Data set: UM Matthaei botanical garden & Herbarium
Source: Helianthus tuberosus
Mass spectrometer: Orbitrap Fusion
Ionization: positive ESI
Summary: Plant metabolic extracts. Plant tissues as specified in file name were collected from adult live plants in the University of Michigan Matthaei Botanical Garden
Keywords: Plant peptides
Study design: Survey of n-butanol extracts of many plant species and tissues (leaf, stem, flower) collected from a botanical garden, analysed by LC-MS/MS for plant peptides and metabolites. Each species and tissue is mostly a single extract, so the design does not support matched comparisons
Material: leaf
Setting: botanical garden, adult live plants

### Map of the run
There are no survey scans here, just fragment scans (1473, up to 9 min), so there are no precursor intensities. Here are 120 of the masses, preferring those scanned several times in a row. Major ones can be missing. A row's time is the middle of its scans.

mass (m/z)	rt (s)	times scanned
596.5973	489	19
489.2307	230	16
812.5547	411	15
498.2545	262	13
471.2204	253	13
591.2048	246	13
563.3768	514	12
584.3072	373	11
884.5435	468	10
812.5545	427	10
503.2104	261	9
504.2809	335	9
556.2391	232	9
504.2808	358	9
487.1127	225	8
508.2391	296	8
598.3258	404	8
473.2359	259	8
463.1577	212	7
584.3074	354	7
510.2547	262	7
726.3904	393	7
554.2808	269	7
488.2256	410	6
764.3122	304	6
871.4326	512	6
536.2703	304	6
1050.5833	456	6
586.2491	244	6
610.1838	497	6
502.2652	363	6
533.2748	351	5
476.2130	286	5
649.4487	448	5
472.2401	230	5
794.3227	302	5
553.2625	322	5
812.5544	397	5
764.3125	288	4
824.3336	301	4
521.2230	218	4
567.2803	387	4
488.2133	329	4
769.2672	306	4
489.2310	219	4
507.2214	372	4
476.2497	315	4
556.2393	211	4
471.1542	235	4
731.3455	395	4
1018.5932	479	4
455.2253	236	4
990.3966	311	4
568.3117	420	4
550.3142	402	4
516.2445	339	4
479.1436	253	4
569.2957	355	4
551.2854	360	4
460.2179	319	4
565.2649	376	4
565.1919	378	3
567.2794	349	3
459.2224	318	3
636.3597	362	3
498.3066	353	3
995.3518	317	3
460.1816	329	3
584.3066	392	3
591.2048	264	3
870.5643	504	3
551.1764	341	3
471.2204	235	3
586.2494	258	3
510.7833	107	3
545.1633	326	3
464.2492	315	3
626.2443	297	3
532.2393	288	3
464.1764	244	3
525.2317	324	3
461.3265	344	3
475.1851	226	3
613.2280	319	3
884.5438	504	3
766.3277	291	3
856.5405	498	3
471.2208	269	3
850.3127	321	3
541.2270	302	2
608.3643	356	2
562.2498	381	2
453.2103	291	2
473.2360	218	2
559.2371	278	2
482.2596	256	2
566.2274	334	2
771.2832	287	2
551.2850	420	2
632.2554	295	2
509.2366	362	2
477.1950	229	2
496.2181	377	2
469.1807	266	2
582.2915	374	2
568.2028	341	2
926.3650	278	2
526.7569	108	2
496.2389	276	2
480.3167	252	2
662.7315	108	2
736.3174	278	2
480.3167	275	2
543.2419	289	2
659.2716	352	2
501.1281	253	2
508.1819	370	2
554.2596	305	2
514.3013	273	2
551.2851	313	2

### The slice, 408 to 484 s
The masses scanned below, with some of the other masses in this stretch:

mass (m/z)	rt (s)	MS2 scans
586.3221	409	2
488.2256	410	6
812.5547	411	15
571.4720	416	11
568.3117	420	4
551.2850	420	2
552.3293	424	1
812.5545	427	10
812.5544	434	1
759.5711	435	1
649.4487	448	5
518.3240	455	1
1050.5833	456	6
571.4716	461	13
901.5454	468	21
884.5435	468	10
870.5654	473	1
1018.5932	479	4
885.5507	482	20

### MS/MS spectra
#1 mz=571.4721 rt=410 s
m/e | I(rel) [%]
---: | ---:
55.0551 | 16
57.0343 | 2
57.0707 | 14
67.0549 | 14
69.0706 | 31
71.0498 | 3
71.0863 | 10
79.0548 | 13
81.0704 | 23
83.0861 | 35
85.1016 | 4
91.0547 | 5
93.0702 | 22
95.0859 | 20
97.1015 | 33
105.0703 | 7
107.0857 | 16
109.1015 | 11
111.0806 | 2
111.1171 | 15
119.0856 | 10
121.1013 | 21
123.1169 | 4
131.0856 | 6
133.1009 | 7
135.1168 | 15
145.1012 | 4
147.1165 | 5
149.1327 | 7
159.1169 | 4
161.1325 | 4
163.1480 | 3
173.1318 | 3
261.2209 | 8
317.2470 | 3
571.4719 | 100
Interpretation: Best ion formula, uncertain: C37H63O4+.
Fragment ions:
- 55.0551: C4H7+
- 57.0343: C3H5O+
- 57.0707: C4H9+
- 67.0549: C5H7+
- 69.0706: C5H9+
- 71.0498: C4H7O+
- 71.0863: C5H11+
- 79.0548: C6H7+
- 81.0704: C6H9+
- 83.0861: C6H11+
- 85.1016: C6H13+
- 91.0547: C7H7+
- 93.0702: C7H9+
- 95.0859: C7H11+
- 97.1015: C7H13+
- 105.0703: C8H9+
- 107.0857: C8H11+
- 109.1015: C8H13+
- 111.0806: C7H11O+
- 111.1171: C8H15+
- 119.0856: C9H11+
- 121.1013: C9H13+
- 123.1169: C9H15+
- 131.0856: C10H11+
- 133.1009: C10H13+
- 135.1168: C10H15+
- 145.1012: C11H13+
- 147.1165: C11H15+
- 149.1327: C11H17+
- 159.1169: C12H15+
- 161.1325: C12H17+
- 163.1480: C12H19+
- 173.1318: C13H17+
- 261.2209: C18H29O+
- 317.2470: C21H33O2+
- 571.4719: precursor

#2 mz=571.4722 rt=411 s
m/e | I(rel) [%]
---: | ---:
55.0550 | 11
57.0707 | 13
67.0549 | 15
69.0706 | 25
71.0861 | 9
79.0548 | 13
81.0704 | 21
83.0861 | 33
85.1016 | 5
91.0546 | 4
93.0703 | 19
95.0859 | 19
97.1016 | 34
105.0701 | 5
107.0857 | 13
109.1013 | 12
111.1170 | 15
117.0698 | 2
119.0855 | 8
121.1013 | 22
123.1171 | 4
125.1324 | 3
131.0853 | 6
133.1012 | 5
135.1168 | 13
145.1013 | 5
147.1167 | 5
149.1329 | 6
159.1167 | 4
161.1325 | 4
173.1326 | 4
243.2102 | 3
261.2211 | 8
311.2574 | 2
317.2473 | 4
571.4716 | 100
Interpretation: Best ion formula, uncertain: C37H63O4+.
Fragment ions:
- 55.0550: C4H7+
- 57.0707: C4H9+
- 67.0549: C5H7+
- 69.0706: C5H9+
- 71.0861: C5H11+
- 79.0548: C6H7+
- 81.0704: C6H9+
- 83.0861: C6H11+
- 85.1016: C6H13+
- 91.0546: C7H7+
- 93.0703: C7H9+
- 95.0859: C7H11+
- 97.1016: C7H13+
- 105.0701: C8H9+
- 107.0857: C8H11+
- 109.1013: C8H13+
- 111.1170: C8H15+
- 117.0698: C9H9+
- 119.0855: C9H11+
- 121.1013: C9H13+
- 123.1171: C9H15+
- 125.1324: C9H17+
- 131.0853: C10H11+
- 133.1012: C10H13+
- 135.1168: C10H15+
- 145.1013: C11H13+
- 147.1167: C11H15+
- 149.1329: C11H17+
- 159.1167: C12H15+
- 161.1325: C12H17+
- 173.1326: C13H17+
- 243.2102: C18H27+
- 261.2211: C18H29O+
- 311.2574: C19H35O3+
- 317.2473: C21H33O2+
- 571.4716: precursor

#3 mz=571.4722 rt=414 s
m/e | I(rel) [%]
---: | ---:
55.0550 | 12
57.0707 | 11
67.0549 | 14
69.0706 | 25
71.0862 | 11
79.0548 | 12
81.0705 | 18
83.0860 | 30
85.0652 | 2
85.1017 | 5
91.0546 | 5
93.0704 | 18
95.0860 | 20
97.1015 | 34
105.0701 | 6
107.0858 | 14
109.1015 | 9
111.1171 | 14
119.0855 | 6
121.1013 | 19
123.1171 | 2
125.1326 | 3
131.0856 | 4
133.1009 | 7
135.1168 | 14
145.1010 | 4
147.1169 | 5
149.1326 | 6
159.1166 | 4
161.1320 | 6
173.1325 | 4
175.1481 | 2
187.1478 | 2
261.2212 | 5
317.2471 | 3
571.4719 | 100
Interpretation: Best ion formula, uncertain: C37H63O4+.
Fragment ions:
- 55.0550: C4H7+
- 57.0707: C4H9+
- 67.0549: C5H7+
- 69.0706: C5H9+
- 71.0862: C5H11+
- 79.0548: C6H7+
- 81.0705: C6H9+
- 83.0860: C6H11+
- 85.0652: C5H9O+
- 85.1017: C6H13+
- 91.0546: C7H7+
- 93.0704: C7H9+
- 95.0860: C7H11+
- 97.1015: C7H13+
- 105.0701: C8H9+
- 107.0858: C8H11+
- 109.1015: C8H13+
- 111.1171: C8H15+
- 119.0855: C9H11+
- 121.1013: C9H13+
- 123.1171: C9H15+
- 125.1326: C9H17+
- 131.0856: C10H11+
- 133.1009: C10H13+
- 135.1168: C10H15+
- 145.1010: C11H13+
- 147.1169: C11H15+
- 149.1326: C11H17+
- 159.1166: C12H15+
- 161.1320: C12H17+
- 173.1325: C13H17+
- 175.1481: C13H19+
- 187.1478: C14H19+
- 261.2212: C18H29O+
- 317.2471: C21H33O2+
- 571.4719: precursor

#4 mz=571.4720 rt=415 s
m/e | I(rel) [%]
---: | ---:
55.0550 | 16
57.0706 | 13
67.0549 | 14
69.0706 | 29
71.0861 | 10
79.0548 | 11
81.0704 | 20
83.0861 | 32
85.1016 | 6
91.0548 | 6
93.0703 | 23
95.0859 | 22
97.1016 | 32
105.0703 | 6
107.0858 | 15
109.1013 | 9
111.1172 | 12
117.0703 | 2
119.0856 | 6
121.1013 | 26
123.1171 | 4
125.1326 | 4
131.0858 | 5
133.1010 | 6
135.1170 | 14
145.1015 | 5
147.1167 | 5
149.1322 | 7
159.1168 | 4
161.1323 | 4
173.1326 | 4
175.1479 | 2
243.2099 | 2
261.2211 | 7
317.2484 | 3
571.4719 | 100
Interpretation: Best ion formula, uncertain: C37H63O4+.
Fragment ions:
- 55.0550: C4H7+
- 57.0706: C4H9+
- 67.0549: C5H7+
- 69.0706: C5H9+
- 71.0861: C5H11+
- 79.0548: C6H7+
- 81.0704: C6H9+
- 83.0861: C6H11+
- 85.1016: C6H13+
- 91.0548: C7H7+
- 93.0703: C7H9+
- 95.0859: C7H11+
- 97.1016: C7H13+
- 105.0703: C8H9+
- 107.0858: C8H11+
- 109.1013: C8H13+
- 111.1172: C8H15+
- 117.0703: C9H9+
- 119.0856: C9H11+
- 121.1013: C9H13+
- 123.1171: C9H15+
- 125.1326: C9H17+
- 131.0858: C10H11+
- 133.1010: C10H13+
- 135.1170: C10H15+
- 145.1015: C11H13+
- 147.1167: C11H15+
- 149.1322: C11H17+
- 159.1168: C12H15+
- 161.1323: C12H17+
- 173.1326: C13H17+
- 175.1479: C13H19+
- 243.2099: C18H27+
- 261.2211: C18H29O+
- 317.2484: C21H33O2+
- 571.4719: precursor

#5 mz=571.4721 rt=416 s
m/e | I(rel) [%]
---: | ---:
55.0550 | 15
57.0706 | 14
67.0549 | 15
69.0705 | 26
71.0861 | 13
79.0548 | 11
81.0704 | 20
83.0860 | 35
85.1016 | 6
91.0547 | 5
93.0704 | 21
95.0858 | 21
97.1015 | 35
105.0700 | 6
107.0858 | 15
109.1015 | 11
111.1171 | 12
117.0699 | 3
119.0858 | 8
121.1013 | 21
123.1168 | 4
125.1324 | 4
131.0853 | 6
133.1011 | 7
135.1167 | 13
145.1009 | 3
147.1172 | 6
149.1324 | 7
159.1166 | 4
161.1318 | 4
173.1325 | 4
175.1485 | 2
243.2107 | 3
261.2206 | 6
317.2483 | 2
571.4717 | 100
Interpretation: Best ion formula, uncertain: C37H63O4+.
Fragment ions:
- 55.0550: C4H7+
- 57.0706: C4H9+
- 67.0549: C5H7+
- 69.0705: C5H9+
- 71.0861: C5H11+
- 79.0548: C6H7+
- 81.0704: C6H9+
- 83.0860: C6H11+
- 85.1016: C6H13+
- 91.0547: C7H7+
- 93.0704: C7H9+
- 95.0858: C7H11+
- 97.1015: C7H13+
- 105.0700: C8H9+
- 107.0858: C8H11+
- 109.1015: C8H13+
- 111.1171: C8H15+
- 117.0699: C9H9+
- 119.0858: C9H11+
- 121.1013: C9H13+
- 123.1168: C9H15+
- 125.1324: C9H17+
- 131.0853: C10H11+
- 133.1011: C10H13+
- 135.1167: C10H15+
- 145.1009: C11H13+
- 147.1172: C11H15+
- 149.1324: C11H17+
- 159.1166: C12H15+
- 161.1318: C12H17+
- 173.1325: C13H17+
- 175.1485: C13H19+
- 243.2107: C18H27+
- 261.2206: C18H29O+
- 317.2483: C21H33O2+
- 571.4717: precursor

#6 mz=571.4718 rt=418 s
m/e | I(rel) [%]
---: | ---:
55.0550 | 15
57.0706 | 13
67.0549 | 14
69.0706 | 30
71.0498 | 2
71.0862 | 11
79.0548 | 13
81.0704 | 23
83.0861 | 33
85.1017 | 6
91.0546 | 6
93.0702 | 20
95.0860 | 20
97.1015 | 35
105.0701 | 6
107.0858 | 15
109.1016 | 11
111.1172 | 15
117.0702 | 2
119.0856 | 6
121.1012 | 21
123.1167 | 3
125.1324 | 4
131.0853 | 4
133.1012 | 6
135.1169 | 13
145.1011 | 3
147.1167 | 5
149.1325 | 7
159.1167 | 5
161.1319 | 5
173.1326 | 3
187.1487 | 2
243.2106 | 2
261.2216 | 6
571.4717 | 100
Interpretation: Best ion formula, uncertain: C37H63O4+.
Fragment ions:
- 55.0550: C4H7+
- 57.0706: C4H9+
- 67.0549: C5H7+
- 69.0706: C5H9+
- 71.0498: C4H7O+
- 71.0862: C5H11+
- 79.0548: C6H7+
- 81.0704: C6H9+
- 83.0861: C6H11+
- 85.1017: C6H13+
- 91.0546: C7H7+
- 93.0702: C7H9+
- 95.0860: C7H11+
- 97.1015: C7H13+
- 105.0701: C8H9+
- 107.0858: C8H11+
- 109.1016: C8H13+
- 111.1172: C8H15+
- 117.0702: C9H9+
- 119.0856: C9H11+
- 121.1012: C9H13+
- 123.1167: C9H15+
- 125.1324: C9H17+
- 131.0853: C10H11+
- 133.1012: C10H13+
- 135.1169: C10H15+
- 145.1011: C11H13+
- 147.1167: C11H15+
- 149.1325: C11H17+
- 159.1167: C12H15+
- 161.1319: C12H17+
- 173.1326: C13H17+
- 187.1487: C14H19+
- 243.2106: C18H27+
- 261.2216: C18H29O+
- 571.4717: precursor

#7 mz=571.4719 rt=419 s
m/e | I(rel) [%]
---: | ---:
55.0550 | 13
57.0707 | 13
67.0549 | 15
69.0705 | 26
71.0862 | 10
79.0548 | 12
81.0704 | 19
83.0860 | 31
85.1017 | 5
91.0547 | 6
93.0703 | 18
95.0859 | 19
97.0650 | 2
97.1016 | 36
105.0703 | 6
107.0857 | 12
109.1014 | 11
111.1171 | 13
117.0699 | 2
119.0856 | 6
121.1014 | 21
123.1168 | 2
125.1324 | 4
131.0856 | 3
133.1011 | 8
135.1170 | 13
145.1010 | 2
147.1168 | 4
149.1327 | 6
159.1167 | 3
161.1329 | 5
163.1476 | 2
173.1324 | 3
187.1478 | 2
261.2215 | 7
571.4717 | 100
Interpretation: Best ion formula, uncertain: C37H63O4+.
Fragment ions:
- 55.0550: C4H7+
- 57.0707: C4H9+
- 67.0549: C5H7+
- 69.0705: C5H9+
- 71.0862: C5H11+
- 79.0548: C6H7+
- 81.0704: C6H9+
- 83.0860: C6H11+
- 85.1017: C6H13+
- 91.0547: C7H7+
- 93.0703: C7H9+
- 95.0859: C7H11+
- 97.0650: C6H9O+
- 97.1016: C7H13+
- 105.0703: C8H9+
- 107.0857: C8H11+
- 109.1014: C8H13+
- 111.1171: C8H15+
- 117.0699: C9H9+
- 119.0856: C9H11+
- 121.1014: C9H13+
- 123.1168: C9H15+
- 125.1324: C9H17+
- 131.0856: C10H11+
- 133.1011: C10H13+
- 135.1170: C10H15+
- 145.1010: C11H13+
- 147.1168: C11H15+
- 149.1327: C11H17+
- 159.1167: C12H15+
- 161.1329: C12H17+
- 163.1476: C12H19+
- 173.1324: C13H17+
- 187.1478: C14H19+
- 261.2215: C18H29O+
- 571.4717: precursor

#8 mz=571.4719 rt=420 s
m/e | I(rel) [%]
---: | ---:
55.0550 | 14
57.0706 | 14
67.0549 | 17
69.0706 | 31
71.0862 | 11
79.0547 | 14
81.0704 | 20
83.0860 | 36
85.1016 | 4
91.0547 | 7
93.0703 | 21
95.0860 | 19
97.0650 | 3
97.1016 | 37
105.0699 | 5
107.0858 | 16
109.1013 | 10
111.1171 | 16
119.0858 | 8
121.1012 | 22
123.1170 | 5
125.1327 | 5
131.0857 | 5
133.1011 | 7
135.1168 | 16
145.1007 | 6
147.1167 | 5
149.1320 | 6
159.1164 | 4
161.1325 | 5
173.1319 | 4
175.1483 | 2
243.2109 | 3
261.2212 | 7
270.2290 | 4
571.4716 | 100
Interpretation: Best ion formula, uncertain: C37H63O4+.
Fragment ions:
- 55.0550: C4H7+
- 57.0706: C4H9+
- 67.0549: C5H7+
- 69.0706: C5H9+
- 71.0862: C5H11+
- 79.0547: C6H7+
- 81.0704: C6H9+
- 83.0860: C6H11+
- 85.1016: C6H13+
- 91.0547: C7H7+
- 93.0703: C7H9+
- 95.0860: C7H11+
- 97.0650: C6H9O+
- 97.1016: C7H13+
- 105.0699: C8H9+
- 107.0858: C8H11+
- 109.1013: C8H13+
- 111.1171: C8H15+
- 119.0858: C9H11+
- 121.1012: C9H13+
- 123.1170: C9H15+
- 125.1327: C9H17+
- 131.0857: C10H11+
- 133.1011: C10H13+
- 135.1168: C10H15+
- 145.1007: C11H13+
- 147.1167: C11H15+
- 149.1320: C11H17+
- 159.1164: C12H15+
- 161.1325: C12H17+
- 173.1319: C13H17+
- 175.1483: C13H19+
- 243.2109: C18H27+
- 261.2212: C18H29O+
- 571.4716: precursor

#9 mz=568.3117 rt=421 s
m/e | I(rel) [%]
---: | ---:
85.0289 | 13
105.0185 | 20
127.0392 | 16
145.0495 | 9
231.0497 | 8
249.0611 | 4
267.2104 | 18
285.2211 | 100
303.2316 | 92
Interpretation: Likely formula C29H42O10 ([M+NH4]+, ion C29H46NO10+).
Fragment ions:
- 85.0289: C4H5O2+
- 105.0185: C3H5O4+
- 127.0392: C6H7O3+
- 145.0495: C6H9O4+
- 231.0497: C9H11O7+
- 249.0611: C9H13O8+
- 267.2104: C20H27+
- 285.2211: C20H29O+
- 303.2316: C20H31O2+

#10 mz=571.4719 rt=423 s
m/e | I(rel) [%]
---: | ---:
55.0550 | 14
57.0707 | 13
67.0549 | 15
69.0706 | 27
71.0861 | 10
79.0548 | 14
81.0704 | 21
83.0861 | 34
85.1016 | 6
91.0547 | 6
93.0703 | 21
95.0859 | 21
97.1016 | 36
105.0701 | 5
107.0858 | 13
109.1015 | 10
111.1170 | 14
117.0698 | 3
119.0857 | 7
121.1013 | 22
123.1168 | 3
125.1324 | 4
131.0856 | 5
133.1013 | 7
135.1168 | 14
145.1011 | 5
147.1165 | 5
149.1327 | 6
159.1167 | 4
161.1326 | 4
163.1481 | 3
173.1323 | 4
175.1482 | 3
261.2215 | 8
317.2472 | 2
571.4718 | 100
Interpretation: Best ion formula, uncertain: C37H63O4+.
Fragment ions:
- 55.0550: C4H7+
- 57.0707: C4H9+
- 67.0549: C5H7+
- 69.0706: C5H9+
- 71.0861: C5H11+
- 79.0548: C6H7+
- 81.0704: C6H9+
- 83.0861: C6H11+
- 85.1016: C6H13+
- 91.0547: C7H7+
- 93.0703: C7H9+
- 95.0859: C7H11+
- 97.1016: C7H13+
- 105.0701: C8H9+
- 107.0858: C8H11+
- 109.1015: C8H13+
- 111.1170: C8H15+
- 117.0698: C9H9+
- 119.0857: C9H11+
- 121.1013: C9H13+
- 123.1168: C9H15+
- 125.1324: C9H17+
- 131.0856: C10H11+
- 133.1013: C10H13+
- 135.1168: C10H15+
- 145.1011: C11H13+
- 147.1165: C11H15+
- 149.1327: C11H17+
- 159.1167: C12H15+
- 161.1326: C12H17+
- 163.1481: C12H19+
- 173.1323: C13H17+
- 175.1482: C13H19+
- 261.2215: C18H29O+
- 317.2472: C21H33O2+
- 571.4718: precursor

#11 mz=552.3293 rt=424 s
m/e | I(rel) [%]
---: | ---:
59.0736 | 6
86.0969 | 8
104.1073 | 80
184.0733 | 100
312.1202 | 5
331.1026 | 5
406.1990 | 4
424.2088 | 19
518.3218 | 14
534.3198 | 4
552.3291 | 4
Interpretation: Tentatively the lipid LPC 18:2;O2 (C26H50NO9P, [M+H]+).
Fragment ions:
- 86.0969: C5H12N+
- 104.1073: C5H14NO+
- 184.0733: C5H15NO4P+
- 312.1202: C11H23NO7P+
- 406.1990: C18H33NO7P+
- 424.2088: C18H35NO8P+
- 534.3198: C26H49NO8P+ loss of H2O
- 552.3291: precursor

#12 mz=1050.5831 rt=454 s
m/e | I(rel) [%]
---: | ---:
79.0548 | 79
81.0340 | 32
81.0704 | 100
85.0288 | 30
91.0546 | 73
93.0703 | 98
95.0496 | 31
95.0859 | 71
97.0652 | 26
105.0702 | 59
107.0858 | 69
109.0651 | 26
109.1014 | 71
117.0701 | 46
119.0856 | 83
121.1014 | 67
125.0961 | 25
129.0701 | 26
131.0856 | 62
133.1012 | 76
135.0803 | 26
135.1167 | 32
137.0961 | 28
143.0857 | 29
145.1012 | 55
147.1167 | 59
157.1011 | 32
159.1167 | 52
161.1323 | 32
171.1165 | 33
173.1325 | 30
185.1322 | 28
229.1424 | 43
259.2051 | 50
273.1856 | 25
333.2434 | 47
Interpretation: Low-mass fragments fit 173.1325 C13H17+, 171.1165 C13H15+, 161.1323 C12H17+, 159.1167 C12H15+, 157.1011 C12H13+, 147.1167 C11H15+, 145.1012 C11H13+, 143.0857 C11H11+, 137.0961 C9H13O+, 135.1167 C10H15+, 135.0803 C9H11O+, 133.1012 C10H13+, 131.0856 C10H11+, 129.0701 C10H9+, 125.0961 C8H13O+, 121.1014 C9H13+, 119.0856 C9H11+, 117.0701 C9H9+, 109.1014 C8H13+, 109.0651 C7H9O+, 107.0858 C8H11+, 105.0702 C8H9+, 97.0652 C6H9O+, 95.0859 C7H11+, 95.0496 C6H7O+, 93.0703 C7H9+, 91.0546 C7H7+, 85.0288 C4H5O2+, 81.0704 C6H9+, 81.0340 C5H5O+, 79.0548 C6H7+.

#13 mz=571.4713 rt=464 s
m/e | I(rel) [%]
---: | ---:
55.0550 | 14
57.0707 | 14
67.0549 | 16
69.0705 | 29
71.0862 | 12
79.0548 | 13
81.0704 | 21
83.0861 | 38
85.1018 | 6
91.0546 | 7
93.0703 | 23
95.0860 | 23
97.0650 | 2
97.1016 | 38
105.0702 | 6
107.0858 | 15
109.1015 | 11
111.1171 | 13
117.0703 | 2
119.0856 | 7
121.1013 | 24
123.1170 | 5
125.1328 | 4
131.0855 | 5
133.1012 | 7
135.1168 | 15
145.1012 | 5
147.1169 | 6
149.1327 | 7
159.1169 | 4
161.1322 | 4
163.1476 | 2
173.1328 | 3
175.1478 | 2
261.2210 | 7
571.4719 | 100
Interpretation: Best ion formula, uncertain: C37H63O4+.
Fragment ions:
- 55.0550: C4H7+
- 57.0707: C4H9+
- 67.0549: C5H7+
- 69.0705: C5H9+
- 71.0862: C5H11+
- 79.0548: C6H7+
- 81.0704: C6H9+
- 83.0861: C6H11+
- 85.1018: C6H13+
- 91.0546: C7H7+
- 93.0703: C7H9+
- 95.0860: C7H11+
- 97.0650: C6H9O+
- 97.1016: C7H13+
- 105.0702: C8H9+
- 107.0858: C8H11+
- 109.1015: C8H13+
- 111.1171: C8H15+
- 117.0703: C9H9+
- 119.0856: C9H11+
- 121.1013: C9H13+
- 123.1170: C9H15+
- 125.1328: C9H17+
- 131.0855: C10H11+
- 133.1012: C10H13+
- 135.1168: C10H15+
- 145.1012: C11H13+
- 147.1169: C11H15+
- 149.1327: C11H17+
- 159.1169: C12H15+
- 161.1322: C12H17+
- 163.1476: C12H19+
- 173.1328: C13H17+
- 175.1478: C13H19+
- 261.2210: C18H29O+
- 571.4719: precursor

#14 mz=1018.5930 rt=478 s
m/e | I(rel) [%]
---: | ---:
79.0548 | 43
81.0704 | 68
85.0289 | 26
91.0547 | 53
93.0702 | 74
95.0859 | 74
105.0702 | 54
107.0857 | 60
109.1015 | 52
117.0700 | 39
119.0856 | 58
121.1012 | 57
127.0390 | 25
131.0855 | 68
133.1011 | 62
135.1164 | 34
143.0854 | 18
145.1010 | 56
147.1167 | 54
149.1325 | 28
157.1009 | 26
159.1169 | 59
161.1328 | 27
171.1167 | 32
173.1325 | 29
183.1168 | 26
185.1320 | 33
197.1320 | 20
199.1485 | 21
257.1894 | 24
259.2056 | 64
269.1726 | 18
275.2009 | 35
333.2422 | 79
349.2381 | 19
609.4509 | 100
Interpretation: Low-mass fragments fit 173.1325 C13H17+, 171.1167 C13H15+, 161.1328 C12H17+, 159.1169 C12H15+, 157.1009 C12H13+, 149.1325 C11H17+, 147.1167 C11H15+, 145.1010 C11H13+, 143.0854 C11H11+, 135.1164 C10H15+, 133.1011 C10H13+, 131.0855 C10H11+, 127.0390 C6H7O3+, 121.1012 C9H13+, 119.0856 C9H11+, 117.0700 C9H9+, 109.1015 C8H13+, 107.0857 C8H11+, 105.0702 C8H9+, 95.0859 C7H11+, 93.0702 C7H9+, 91.0547 C7H7+, 85.0289 C4H5O2+, 81.0704 C6H9+, 79.0548 C6H7+.

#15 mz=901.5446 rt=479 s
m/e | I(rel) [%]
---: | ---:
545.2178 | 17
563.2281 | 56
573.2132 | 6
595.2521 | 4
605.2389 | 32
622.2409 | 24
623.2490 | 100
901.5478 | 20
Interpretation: Best ion formula, uncertain: C55H73N4O7+.
Fragment ions:
- 545.2178: C33H29N4O4+
- 563.2281: C33H31N4O5+
- 573.2132: C34H29N4O5+
- 605.2389: C35H33N4O6+
- 622.2409: C35H34N4O7+•
- 623.2490: C35H35N4O7+
- 901.5478: precursor
Ranked candidates for C55H72N4O7 [M+H]+:
- C=CC1=C(C)C2=NC1=CC1=NC(=C(CC)C1=CO)C=c1[nH]c3c(c1C)C(=O)C(O)(C(=O)OC)C=3C1=NC(=C2)C(C)C1CCC(=O)OCC=C(C)CCCC(C)CCCC(C)CCCC(C)C, p=0.50
- something else, p=0.50

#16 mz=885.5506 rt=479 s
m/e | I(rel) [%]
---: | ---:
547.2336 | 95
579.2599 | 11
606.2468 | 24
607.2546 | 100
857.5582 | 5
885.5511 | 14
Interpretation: Tentatively Pheophytin-b, C=Cc1c(C)c2cc3nc(c4c5[nH]c(cc6nc(cc1[nH]2)C(C=O)=C6CC)c(C)c5C(=O)C4C(=O)OC)C(CCC(=O)OCC=C(C)CCCC(C)CCCC(C)CCCC(C)C)C3C or a related isomer (C55H72N4O6, [M+H]+). Class: Tetrapyrroles and derivatives.
Fragment ions:
- 547.2336: C33H31N4O4+
- 579.2599: C34H35N4O5+
- 606.2468: C35H34N4O6+•
- 607.2546: C35H35N4O6+
- 857.5582: C54H73N4O5+ loss of CO
- 885.5511: precursor

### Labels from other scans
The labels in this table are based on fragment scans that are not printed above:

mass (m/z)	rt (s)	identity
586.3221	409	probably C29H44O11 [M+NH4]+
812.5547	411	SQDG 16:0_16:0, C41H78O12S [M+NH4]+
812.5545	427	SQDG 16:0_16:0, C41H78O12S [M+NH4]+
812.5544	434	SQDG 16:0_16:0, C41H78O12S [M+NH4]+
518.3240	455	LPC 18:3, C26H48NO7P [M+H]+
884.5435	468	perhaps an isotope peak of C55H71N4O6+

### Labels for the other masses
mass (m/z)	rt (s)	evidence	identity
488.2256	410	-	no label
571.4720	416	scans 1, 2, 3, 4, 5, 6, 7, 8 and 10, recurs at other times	tentatively C37H63O4+ (perhaps background, or a peak's tail)
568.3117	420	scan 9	probably C29H42O10 [M+NH4]+
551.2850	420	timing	probably [M+H]+ of the molecule that gives 568.3117 (C29H42O10)
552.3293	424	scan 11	tentatively LPC 18:2;O2, C26H50NO9P [M+H]+
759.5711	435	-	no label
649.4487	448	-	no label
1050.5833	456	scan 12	no label
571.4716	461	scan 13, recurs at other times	tentatively C37H63O4+ (perhaps background, or a peak's tail)
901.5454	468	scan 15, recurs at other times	tentatively C55H73N4O7+ (perhaps background, or a peak's tail)
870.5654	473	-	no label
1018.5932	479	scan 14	no label
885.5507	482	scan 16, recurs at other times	tentatively Pheophytin-b or an isomer, C55H72N4O6 [M+H]+ (perhaps background, or a peak's tail)

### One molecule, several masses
- At 420 s, 2 masses probably come from one molecule, C29H42O10: 568.3117 [M+NH4]+ and 551.2850 [M+H]+.